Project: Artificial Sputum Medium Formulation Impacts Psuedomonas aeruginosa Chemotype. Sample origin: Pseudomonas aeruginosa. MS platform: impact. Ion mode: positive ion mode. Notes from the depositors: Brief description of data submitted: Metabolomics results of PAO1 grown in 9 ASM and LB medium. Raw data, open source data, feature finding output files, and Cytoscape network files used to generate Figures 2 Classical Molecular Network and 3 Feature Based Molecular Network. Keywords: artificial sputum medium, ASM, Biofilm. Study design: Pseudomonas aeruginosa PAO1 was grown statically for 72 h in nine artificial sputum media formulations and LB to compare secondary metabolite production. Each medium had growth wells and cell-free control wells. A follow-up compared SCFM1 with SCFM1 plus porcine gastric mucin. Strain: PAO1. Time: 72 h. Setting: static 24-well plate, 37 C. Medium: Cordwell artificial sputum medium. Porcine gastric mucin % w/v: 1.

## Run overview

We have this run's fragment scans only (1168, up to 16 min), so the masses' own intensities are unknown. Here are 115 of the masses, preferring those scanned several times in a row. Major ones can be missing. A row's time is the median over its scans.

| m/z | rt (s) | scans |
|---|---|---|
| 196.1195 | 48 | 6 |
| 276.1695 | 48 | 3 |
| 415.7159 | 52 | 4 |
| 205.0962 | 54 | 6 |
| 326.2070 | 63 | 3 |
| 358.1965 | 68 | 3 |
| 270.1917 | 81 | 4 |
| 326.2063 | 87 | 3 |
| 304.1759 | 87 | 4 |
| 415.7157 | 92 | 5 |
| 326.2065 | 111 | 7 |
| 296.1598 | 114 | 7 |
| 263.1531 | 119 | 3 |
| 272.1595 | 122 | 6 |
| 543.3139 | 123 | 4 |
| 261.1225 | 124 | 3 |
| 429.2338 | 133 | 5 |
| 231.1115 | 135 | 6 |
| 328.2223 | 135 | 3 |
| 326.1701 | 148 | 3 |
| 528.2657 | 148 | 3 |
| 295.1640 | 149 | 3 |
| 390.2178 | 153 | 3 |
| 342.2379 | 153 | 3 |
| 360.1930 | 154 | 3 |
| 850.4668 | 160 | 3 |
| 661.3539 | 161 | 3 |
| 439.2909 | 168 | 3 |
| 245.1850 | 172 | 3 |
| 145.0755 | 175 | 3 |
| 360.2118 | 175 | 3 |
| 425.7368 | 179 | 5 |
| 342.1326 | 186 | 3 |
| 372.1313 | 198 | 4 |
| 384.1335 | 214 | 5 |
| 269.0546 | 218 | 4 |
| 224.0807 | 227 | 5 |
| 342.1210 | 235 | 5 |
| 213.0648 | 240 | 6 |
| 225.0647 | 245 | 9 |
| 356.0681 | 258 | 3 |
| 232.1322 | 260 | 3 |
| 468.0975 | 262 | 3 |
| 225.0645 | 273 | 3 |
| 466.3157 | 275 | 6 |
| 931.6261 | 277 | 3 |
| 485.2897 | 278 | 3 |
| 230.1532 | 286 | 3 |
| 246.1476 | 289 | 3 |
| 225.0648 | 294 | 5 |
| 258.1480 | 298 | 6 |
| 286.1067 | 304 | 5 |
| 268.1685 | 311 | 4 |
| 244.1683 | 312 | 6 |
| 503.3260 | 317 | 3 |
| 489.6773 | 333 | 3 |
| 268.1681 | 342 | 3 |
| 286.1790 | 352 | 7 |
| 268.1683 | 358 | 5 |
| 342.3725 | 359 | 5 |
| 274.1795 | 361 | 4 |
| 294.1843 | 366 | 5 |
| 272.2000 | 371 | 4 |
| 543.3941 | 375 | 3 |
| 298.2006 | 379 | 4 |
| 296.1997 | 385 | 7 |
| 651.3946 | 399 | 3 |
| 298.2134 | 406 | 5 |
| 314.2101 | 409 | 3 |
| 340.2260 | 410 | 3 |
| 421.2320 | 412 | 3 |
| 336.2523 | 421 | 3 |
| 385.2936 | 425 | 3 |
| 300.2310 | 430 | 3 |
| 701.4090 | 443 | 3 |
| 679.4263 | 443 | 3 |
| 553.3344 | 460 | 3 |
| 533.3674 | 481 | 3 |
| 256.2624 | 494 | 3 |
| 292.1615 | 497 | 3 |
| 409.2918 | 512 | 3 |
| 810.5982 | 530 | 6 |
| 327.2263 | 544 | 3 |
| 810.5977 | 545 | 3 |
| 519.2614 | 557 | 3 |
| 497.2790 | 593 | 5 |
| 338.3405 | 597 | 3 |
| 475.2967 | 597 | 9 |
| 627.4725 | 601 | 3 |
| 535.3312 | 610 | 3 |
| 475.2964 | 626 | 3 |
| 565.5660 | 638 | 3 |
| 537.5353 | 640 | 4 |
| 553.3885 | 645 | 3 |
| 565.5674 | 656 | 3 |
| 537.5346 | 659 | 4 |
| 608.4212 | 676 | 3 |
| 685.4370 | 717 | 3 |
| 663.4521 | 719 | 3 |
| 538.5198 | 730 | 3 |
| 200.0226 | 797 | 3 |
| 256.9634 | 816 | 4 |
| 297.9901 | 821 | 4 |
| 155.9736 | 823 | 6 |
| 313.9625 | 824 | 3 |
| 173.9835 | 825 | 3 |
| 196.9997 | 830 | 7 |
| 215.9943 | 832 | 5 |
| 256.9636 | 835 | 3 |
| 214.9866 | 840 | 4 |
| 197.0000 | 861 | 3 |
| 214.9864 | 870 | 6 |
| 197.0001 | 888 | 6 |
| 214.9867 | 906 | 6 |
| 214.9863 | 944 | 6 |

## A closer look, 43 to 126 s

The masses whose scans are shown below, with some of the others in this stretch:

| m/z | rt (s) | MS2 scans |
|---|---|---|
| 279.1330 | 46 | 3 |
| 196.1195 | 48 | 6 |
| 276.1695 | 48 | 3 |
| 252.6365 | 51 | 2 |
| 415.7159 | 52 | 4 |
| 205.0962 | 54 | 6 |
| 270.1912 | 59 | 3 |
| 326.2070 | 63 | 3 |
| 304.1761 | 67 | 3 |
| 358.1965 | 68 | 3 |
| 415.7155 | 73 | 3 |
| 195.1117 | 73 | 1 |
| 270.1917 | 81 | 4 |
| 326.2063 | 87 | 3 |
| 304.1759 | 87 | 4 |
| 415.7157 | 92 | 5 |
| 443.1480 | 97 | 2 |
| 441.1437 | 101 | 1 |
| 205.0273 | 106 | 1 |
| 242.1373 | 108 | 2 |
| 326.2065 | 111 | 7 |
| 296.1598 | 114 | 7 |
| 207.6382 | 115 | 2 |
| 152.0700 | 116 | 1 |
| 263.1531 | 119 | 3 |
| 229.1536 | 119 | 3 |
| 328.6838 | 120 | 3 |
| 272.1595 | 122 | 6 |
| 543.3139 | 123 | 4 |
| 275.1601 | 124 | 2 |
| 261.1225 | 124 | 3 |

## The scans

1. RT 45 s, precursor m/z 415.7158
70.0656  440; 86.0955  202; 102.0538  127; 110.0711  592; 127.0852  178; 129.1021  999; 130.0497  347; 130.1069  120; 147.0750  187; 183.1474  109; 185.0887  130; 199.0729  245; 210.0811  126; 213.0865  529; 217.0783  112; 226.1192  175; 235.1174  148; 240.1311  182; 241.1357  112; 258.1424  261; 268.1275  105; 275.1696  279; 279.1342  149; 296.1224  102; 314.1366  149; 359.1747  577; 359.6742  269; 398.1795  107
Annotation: Fragments with one fitting formula: 147.0750 C5H11N2O3+, 130.0497 C5H8NO3+, 129.1021 C6H13N2O+, 102.0538 C4H8NO2+, 86.0955 C5H12N+, 70.0656 C4H8N+. Often a marker: 86.0955 (leucine or isoleucine immonium), 70.0656 (proline immonium); isomers are possible. No formula scored well. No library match.

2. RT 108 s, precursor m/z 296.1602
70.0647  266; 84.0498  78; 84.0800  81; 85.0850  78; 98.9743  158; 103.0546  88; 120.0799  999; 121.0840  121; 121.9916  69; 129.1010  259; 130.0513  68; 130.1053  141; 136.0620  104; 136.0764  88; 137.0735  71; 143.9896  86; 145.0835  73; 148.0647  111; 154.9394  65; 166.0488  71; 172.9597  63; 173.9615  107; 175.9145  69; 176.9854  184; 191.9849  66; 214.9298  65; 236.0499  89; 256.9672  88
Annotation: Tentative composition C14H22N3O4+. This scan alone may not settle the call.
Fragment ions:
  70.0647 C4H8N+
  84.0800 C5H10N+
  103.0546 C8H7+ (C6H15N3O4 lost)
  120.0799 C8H10N+ (C6H12N2O4 lost)
  129.1010 C6H13N2O+ (C8H9NO3 lost)
  136.0620 C7H8N2O+•
  166.0488 C8H8NO3+ (C6H14N2O lost)

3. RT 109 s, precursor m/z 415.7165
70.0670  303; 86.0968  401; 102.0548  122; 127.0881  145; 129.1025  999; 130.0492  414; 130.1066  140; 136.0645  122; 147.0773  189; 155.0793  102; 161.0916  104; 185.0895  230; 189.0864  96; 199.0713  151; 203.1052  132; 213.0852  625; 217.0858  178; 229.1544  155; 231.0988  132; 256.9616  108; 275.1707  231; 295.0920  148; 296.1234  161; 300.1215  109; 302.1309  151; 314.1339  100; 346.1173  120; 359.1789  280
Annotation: Fragments with one fitting formula: 130.0492 C5H8NO3+, 129.1025 C6H13N2O+, 102.0548 C4H8NO2+, 86.0968 C5H12N+. Often a marker: 86.0968 (leucine or isoleucine immonium); isomers are possible. No formula scored well. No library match.

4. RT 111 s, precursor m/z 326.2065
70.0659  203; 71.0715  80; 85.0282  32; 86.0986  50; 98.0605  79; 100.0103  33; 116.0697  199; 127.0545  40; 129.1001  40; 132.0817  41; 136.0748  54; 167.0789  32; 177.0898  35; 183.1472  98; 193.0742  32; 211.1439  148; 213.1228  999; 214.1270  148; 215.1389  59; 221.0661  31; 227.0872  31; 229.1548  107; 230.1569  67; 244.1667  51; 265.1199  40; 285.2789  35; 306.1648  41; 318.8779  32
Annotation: [M+H]+ of C16H27N3O4; a weak lead is Ile-Pro-Pro, CCC(C)C(N)C(=O)N1CCCC1C(=O)N1CCCC1C(=O)O or something close to it.
Chance of each structure for C16H27N3O4 [M+H]+:
  0.34 Ile-Pro-Pro, CCC(C)C(N)C(=O)N1CCCC1C(=O)N1CCCC1C(=O)O
  0.30 Leu-Pro-Pro, CC(C)CC(N)C(=O)N1CCCC1C(=O)N1CCCC1C(=O)O
  0.36 none of these
Fragment ions:
  98.0605 C5H8NO+
  116.0697 C5H10NO2+
  136.0748 C8H10NO+ (C8H18N2O3 lost)
  211.1439 C11H19N2O2+ (C5H9NO2 lost)
  213.1228 C10H17N2O3+ (C6H11NO lost)
  215.1389 C10H19N2O3+ (C6H9NO lost)
  229.1548 C11H21N2O3+ (C5H7NO lost)

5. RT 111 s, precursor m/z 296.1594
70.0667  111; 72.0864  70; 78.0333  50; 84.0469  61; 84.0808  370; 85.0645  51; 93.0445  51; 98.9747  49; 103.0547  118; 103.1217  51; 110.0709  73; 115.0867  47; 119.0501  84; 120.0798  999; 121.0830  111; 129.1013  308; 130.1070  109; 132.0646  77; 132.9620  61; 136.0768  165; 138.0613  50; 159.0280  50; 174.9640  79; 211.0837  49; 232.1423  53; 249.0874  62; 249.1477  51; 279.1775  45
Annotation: Likely formula C14H21N3O4 ([M+H]+, ion C14H22N3O4+).
Fragment ions:
  78.0333 C5H4N+
  84.0808 C5H10N+
  85.0645 C5H9O+
  93.0445 C5H5N2+
  103.0547 C8H7+ (C6H15N3O4 lost)
  103.1217 C5H15N2+ (C9H7NO4 lost)
  110.0709 C5H8N3+ (C9H14O4 lost)
  115.0867 C5H11N2O+ (C9H11NO3 lost)
  120.0798 C8H10N+ (C6H12N2O4 lost)
  129.1013 C6H13N2O+ (C8H9NO3 lost)
  132.0646 C5H10NO3+ (C9H12N2O lost)
  232.1423 C13H18N3O+ (CH2O2 + H2O lost)

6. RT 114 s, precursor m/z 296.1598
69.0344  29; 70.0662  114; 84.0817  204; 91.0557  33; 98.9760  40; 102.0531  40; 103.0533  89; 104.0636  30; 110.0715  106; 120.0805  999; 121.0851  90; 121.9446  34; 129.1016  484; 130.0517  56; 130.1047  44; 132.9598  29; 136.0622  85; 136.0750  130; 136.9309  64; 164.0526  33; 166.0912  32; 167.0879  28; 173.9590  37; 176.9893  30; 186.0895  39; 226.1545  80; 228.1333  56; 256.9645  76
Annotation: Likely formula C14H21N3O4 ([M+H]+, ion C14H22N3O4+). This scan alone may not settle the call.
Fragment ions:
  103.0533 C8H7+ (C6H15N3O4 lost)
  110.0715 C5H8N3+ (C9H14O4 lost)
  120.0805 C8H10N+ (C6H12N2O4 lost)
  129.1016 C6H13N2O+ (C8H9NO3 lost)
  136.0750 C8H10NO+ (C6H12N2O3 lost)
  226.1545 C11H20N3O2+ (C3H2O2 lost)
  228.1333 C10H18N3O3+ (C4H4O lost)

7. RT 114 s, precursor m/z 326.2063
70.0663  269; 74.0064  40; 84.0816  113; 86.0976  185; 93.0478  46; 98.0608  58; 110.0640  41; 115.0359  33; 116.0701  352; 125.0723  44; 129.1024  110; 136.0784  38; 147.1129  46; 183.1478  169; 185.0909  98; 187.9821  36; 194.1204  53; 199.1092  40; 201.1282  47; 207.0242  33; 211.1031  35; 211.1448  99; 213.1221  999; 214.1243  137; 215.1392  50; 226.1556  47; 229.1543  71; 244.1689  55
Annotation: [M+H]+ of C16H27N3O4; a weak lead is Ile-Pro-Pro, CCC(C)C(N)C(=O)N1CCCC1C(=O)N1CCCC1C(=O)O or something close to it.
Chance of each structure for C16H27N3O4 [M+H]+:
  0.34 Ile-Pro-Pro, CCC(C)C(N)C(=O)N1CCCC1C(=O)N1CCCC1C(=O)O
  0.30 Leu-Pro-Pro, CC(C)CC(N)C(=O)N1CCCC1C(=O)N1CCCC1C(=O)O
  0.36 none of these
Fragment ions:
  116.0701 C5H10NO2+
  129.1024 C6H13N2O+ (C10H15NO3 lost)
  147.1129 C6H15N2O2+ (C10H13NO2 lost)
  183.1478 C10H19N2O+ (C6H9NO3 lost)
  185.0909 C8H13N2O3+ (C8H15NO lost)
  213.1221 C10H17N2O3+ (C6H11NO lost)
  215.1392 C10H19N2O3+ (C6H9NO lost)
  229.1543 C11H21N2O3+ (C5H7NO lost)

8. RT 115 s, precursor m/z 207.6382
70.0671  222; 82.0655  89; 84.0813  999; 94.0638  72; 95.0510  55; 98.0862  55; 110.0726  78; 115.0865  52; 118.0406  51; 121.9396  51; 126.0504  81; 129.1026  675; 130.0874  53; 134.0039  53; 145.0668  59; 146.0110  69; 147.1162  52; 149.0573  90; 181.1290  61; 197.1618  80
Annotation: No formula scored well. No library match.

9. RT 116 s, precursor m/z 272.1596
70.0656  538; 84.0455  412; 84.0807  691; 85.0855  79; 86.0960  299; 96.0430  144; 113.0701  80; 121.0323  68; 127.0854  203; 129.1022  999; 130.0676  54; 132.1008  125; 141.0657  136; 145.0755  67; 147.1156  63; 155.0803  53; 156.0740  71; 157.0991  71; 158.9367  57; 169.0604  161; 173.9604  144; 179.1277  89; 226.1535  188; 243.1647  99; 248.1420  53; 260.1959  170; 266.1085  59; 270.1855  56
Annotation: Tentative composition C12H22N3O4+.
Fragment ions:
  70.0656 C4H8N+
  84.0807 C5H10N+ (C7H12N2O4 lost)
  86.0960 C5H12N+ (C7H10N2O4 lost)
  113.0701 C5H9N2O+ (C7H13NO3 lost)
  127.0854 C6H11N2O+ (C6H11NO3 lost)
  129.1022 C6H13N2O+ (C6H9NO3 lost)
  132.1008 C6H14NO2+ (C6H8N2O2 lost)
  141.0657 C6H9N2O2+ (C6H13NO2 lost)
  145.0755 C9H9N2+
  147.1156 C11H15+ (CH7N3O4 lost)
  155.0803 C7H11N2O2+ (C5H11NO2 lost)
  169.0604 C7H9N2O3+ (C5H13NO lost)
  179.1277 C8H19O4+ (C4H3N3 lost)
  226.1535 C11H20N3O2+ (CH2O2 lost)

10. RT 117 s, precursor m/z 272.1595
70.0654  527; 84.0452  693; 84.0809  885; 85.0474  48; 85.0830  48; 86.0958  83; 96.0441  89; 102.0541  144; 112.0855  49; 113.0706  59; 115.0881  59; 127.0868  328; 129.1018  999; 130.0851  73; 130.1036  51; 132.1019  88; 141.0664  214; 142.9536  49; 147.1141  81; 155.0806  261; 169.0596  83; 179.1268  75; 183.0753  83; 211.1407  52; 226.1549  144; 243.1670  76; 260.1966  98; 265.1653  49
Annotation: Tentative composition C12H22N3O4+.
Fragment ions:
  70.0654 C4H8N+
  84.0809 C5H10N+ (C7H12N2O4 lost)
  86.0958 C5H12N+ (C7H10N2O4 lost)
  96.0441 C5H6NO+ (C7H16N2O3 lost)
  102.0541 C4H8NO2+ (C8H14N2O2 lost)
  112.0855 C5H10N3+ (C7H12O4 lost)
  113.0706 C5H9N2O+ (C7H13NO3 lost)
  127.0868 C6H11N2O+ (C6H11NO3 lost)
  129.1018 C6H13N2O+ (C6H9NO3 lost)
  130.0851 C6H12NO2+ (C6H10N2O2 lost)
  132.1019 C6H14NO2+ (C6H8N2O2 lost)
  155.0806 C7H11N2O2+ (C5H11NO2 lost)
  169.0596 C7H9N2O3+ (C5H13NO lost)
  179.1268 C8H19O4+ (C4H3N3 lost)
  183.0753 C8H11N2O3+ (C4H11NO lost)
  226.1549 C11H20N3O2+ (CH2O2 lost)

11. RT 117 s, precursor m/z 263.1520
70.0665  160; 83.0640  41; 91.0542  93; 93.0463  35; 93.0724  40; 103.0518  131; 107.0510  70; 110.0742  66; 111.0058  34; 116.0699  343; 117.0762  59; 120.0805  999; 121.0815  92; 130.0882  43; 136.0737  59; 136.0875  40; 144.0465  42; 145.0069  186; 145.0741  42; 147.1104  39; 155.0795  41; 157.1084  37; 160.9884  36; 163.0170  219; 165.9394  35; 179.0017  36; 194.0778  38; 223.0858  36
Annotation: Fragments with one fitting formula: 120.0805 C8H10N+, 116.0699 C5H10NO2+, 91.0542 C7H7+. Often a marker: 120.0805 (phenylalanine immonium); isomers are possible. No formula scored well. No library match.

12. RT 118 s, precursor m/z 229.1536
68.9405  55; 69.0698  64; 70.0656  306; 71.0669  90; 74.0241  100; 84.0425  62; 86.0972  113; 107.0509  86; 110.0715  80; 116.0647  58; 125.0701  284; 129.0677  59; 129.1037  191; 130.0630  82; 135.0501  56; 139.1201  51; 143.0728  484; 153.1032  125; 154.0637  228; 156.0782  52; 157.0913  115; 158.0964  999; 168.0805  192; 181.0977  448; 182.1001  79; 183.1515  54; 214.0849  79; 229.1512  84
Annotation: Likely formula C11H20N2O3 ([M+H]+, ion C11H21N2O3+). This scan alone may not settle the call.
Fragment ions:
  69.0698 C5H9+ (C6H12N2O3 lost)
  70.0656 C4H8N+ (C7H13NO3 lost)
  74.0241 C2H4NO2+ (C9H17NO lost)
  125.0701 C6H9N2O+ (C5H12O2 lost)
  143.0728 C10H9N+•
  158.0964 C11H12N+
  229.1512 precursor

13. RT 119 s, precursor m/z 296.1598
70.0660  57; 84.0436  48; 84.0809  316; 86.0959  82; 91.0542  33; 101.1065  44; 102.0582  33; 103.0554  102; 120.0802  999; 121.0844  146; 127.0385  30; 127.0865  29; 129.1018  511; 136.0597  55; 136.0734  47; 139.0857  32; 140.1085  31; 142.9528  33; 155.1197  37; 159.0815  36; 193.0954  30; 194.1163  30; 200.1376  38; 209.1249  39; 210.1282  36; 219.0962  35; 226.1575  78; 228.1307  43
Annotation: Tentative composition C14H22N3O4+. This scan alone may not settle the call.
Fragment ions:
  84.0436 C4H6NO+
  84.0809 C5H10N+
  86.0959 C5H12N+
  101.1065 C5H13N2+ (C9H9NO4 lost)
  120.0802 C8H10N+ (C6H12N2O4 lost)
  129.1018 C6H13N2O+ (C8H9NO3 lost)
  136.0597 C4H10NO4+ (C10H12N2 lost)

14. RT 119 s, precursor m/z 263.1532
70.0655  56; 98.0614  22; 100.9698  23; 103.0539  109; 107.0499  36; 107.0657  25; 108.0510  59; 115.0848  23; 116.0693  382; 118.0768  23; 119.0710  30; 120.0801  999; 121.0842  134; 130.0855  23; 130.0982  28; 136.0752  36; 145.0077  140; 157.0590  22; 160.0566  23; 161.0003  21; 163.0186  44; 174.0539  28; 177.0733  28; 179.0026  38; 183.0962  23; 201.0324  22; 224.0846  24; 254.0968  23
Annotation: Fragments with one fitting formula: 120.0801 C8H10N+, 116.0693 C5H10NO2+, 103.0539 C8H7+, 70.0655 C4H8N+. Often a marker: 120.0801 (phenylalanine immonium); isomers are possible. No formula scored well. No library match.

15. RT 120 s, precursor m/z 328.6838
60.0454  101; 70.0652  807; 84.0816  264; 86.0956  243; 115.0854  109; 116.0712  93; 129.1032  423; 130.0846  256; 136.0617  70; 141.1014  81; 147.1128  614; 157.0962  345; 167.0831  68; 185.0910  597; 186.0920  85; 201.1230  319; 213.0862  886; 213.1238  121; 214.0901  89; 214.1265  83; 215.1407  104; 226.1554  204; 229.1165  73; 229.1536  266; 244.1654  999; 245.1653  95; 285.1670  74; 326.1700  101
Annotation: Fragments with one fitting formula: 116.0712 C5H10NO2+, 115.0854 C5H11N2O+, 86.0956 C5H12N+, 70.0652 C4H8N+. Often a marker: 86.0956 (leucine or isoleucine immonium), 70.0652 (proline immonium); isomers are possible. No formula scored well. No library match.

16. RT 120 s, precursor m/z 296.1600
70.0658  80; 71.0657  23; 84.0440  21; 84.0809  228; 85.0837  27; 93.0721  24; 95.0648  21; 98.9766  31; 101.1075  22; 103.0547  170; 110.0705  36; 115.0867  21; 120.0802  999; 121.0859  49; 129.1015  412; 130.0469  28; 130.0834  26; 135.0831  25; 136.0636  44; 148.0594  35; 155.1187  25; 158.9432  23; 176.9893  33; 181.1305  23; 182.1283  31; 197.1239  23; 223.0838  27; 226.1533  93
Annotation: Tentative composition C14H22N3O4+. This scan alone may not settle the call.
Fragment ions:
  70.0658 C4H8N+
  84.0809 C5H10N+
  103.0547 C8H7+ (C6H15N3O4 lost)
  120.0802 C8H10N+ (C6H12N2O4 lost)
  129.1015 C6H13N2O+ (C8H9NO3 lost)
  226.1533 C11H20N3O2+ (C3H2O2 lost)

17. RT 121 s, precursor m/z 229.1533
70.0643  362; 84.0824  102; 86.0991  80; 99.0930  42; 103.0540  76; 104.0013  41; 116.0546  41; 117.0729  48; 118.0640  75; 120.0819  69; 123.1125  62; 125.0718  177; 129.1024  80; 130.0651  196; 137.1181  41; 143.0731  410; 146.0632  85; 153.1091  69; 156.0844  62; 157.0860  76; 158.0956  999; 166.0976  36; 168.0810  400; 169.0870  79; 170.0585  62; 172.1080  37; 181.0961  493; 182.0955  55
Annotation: Likely formula C11H20N2O3 ([M+H]+, ion C11H21N2O3+). This scan alone may not settle the call.
Fragment ions:
  70.0643 C4H8N+ (C7H13NO3 lost)
  103.0540 C8H7+
  118.0640 C8H8N+
  129.1024 C6H13N2O+ (C5H8O2 lost)
  130.0651 C9H8N+
  143.0731 C10H9N+•
  157.0860 C8H13O3+ (C3H8N2 lost)
  158.0956 C11H12N+
  181.0961 C9H13N2O2+

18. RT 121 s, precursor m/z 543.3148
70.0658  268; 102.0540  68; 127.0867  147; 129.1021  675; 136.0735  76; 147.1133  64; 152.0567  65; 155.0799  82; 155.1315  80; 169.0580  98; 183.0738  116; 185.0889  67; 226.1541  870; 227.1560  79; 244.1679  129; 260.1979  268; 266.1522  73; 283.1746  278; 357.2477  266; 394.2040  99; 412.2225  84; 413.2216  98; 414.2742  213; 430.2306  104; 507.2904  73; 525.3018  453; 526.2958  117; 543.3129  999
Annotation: Mass differences fit C5H7NO3 to 414.2742. Fragments with one fitting formula: 129.1021 C6H13N2O+, 127.0867 C6H11N2O+, 102.0540 C4H8NO2+, 70.0658 C4H8N+. Often a marker: 70.0658 (proline immonium); isomers are possible. No formula scored well. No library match.

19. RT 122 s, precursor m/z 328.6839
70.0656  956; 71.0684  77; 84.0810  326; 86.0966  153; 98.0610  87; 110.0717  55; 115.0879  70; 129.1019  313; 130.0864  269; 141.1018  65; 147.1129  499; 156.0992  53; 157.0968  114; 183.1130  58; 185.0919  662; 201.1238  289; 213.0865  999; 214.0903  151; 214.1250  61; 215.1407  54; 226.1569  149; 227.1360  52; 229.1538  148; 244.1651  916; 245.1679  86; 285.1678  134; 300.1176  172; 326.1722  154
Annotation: Fragments with one fitting formula: 86.0966 C5H12N+, 84.0810 C5H10N+, 70.0656 C4H8N+. Often a marker: 86.0966 (leucine or isoleucine immonium), 84.0810 (lysine or pipecolate immonium), 70.0656 (proline immonium); isomers are possible. No formula scored well. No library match.

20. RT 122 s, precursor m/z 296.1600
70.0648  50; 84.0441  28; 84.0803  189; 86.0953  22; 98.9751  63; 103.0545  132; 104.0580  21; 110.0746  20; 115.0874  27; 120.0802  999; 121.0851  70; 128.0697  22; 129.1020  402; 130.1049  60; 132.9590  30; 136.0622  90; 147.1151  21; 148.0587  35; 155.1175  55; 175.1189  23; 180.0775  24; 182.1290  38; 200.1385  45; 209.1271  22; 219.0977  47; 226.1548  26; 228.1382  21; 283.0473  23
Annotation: Tentative composition C14H22N3O4+. This scan alone may not settle the call.
Fragment ions:
  70.0648 C4H8N+
  84.0803 C5H10N+
  103.0545 C8H7+ (C6H15N3O4 lost)
  120.0802 C8H10N+ (C6H12N2O4 lost)
  129.1020 C6H13N2O+ (C8H9NO3 lost)
  155.1175 C8H15N2O+ (C6H7NO3 lost)
  200.1385 C9H18N3O2+ (C5H4O2 lost)

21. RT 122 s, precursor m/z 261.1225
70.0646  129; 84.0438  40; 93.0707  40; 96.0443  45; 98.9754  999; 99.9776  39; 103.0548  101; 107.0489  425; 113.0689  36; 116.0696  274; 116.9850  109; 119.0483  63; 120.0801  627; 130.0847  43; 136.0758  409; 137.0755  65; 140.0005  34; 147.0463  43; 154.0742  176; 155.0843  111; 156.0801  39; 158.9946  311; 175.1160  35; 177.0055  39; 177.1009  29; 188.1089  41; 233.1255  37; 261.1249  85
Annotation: Likely cyclo(tyrosyl-prolyl), O=C1NC(Cc2ccc(O)cc2)C(=O)N2CCCC12 or a close isomer (C14H16N2O3, [M+H]+).
Fragment ions:
  70.0646 C4H8N+ (C10H9NO3 lost)
  84.0438 C4H6NO+ (C10H11NO2 lost)
  96.0443 C5H6NO+ (C9H11NO2 lost)
  103.0548 C8H7+ (C6H10N2O3 lost)
  107.0489 C7H7O+ (C7H10N2O2 lost)
  116.0696 C5H10NO2+ (C9H7NO lost)
  119.0483 C8H7O+ (C6H10N2O2 lost)
  120.0801 C8H10N+ (C6H7NO3 lost)
  136.0758 C8H10NO+ (C6H7NO2 lost)
  155.0843 C12H11+ (C2H6N2O3 lost)
  261.1249 precursor

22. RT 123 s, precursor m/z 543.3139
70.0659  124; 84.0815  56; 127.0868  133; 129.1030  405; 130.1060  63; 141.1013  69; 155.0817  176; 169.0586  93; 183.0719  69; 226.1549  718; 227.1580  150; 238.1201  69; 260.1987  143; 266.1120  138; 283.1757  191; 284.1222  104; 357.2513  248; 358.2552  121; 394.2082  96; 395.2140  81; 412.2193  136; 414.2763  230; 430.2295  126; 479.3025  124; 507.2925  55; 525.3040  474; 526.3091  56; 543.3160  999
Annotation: Mass differences fit H2O to 525.3040. Fragments with one fitting formula: 127.0868 C6H11N2O+, 84.0815 C5H10N+. No formula scored well. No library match.

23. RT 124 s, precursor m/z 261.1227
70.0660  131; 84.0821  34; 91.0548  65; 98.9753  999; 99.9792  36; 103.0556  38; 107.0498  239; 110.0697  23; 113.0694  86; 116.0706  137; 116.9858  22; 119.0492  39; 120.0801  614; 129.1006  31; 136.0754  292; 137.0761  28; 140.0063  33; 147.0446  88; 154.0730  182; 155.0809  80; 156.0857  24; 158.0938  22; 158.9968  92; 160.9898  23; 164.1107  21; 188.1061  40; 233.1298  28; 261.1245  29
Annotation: The ion is C14H17N2O3+. This scan alone may not settle the call.

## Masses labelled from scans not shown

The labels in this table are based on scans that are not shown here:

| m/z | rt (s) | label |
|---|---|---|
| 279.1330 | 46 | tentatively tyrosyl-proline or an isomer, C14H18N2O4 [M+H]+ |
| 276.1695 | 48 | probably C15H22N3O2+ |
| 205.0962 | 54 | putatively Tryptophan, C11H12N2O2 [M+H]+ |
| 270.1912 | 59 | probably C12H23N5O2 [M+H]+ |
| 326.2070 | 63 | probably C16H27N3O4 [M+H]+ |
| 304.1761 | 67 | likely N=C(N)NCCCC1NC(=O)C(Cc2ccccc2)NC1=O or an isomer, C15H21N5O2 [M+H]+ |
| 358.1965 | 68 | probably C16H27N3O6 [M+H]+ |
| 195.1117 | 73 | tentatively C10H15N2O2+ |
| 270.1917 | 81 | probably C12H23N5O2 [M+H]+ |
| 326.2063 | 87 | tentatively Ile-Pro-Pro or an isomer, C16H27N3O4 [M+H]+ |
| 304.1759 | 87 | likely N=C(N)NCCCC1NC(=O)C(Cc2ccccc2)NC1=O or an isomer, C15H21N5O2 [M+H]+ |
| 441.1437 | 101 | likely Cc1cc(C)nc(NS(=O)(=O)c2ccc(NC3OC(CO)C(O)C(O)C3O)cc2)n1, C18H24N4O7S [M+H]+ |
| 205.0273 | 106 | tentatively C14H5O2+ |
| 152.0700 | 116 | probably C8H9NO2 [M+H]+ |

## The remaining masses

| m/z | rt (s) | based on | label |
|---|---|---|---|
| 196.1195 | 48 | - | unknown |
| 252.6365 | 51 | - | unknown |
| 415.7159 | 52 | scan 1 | unknown |
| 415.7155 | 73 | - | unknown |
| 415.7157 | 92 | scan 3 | unknown |
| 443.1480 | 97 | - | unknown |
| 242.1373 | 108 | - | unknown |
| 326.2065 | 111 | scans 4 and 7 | tentatively Ile-Pro-Pro or an isomer, C16H27N3O4 [M+H]+ |
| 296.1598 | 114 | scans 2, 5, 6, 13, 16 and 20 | probably C14H21N3O4 [M+H]+ |
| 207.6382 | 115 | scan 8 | unknown |
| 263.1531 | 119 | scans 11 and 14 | unknown |
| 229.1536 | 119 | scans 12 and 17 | probably C11H20N2O3 [M+H]+ |
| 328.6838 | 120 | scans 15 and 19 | unknown |
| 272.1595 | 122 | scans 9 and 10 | tentatively C12H22N3O4+ |
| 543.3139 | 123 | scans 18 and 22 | unknown |
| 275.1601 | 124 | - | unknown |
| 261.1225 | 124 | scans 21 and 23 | likely cyclo(tyrosyl-prolyl) or an isomer, C14H16N2O3 [M+H]+ |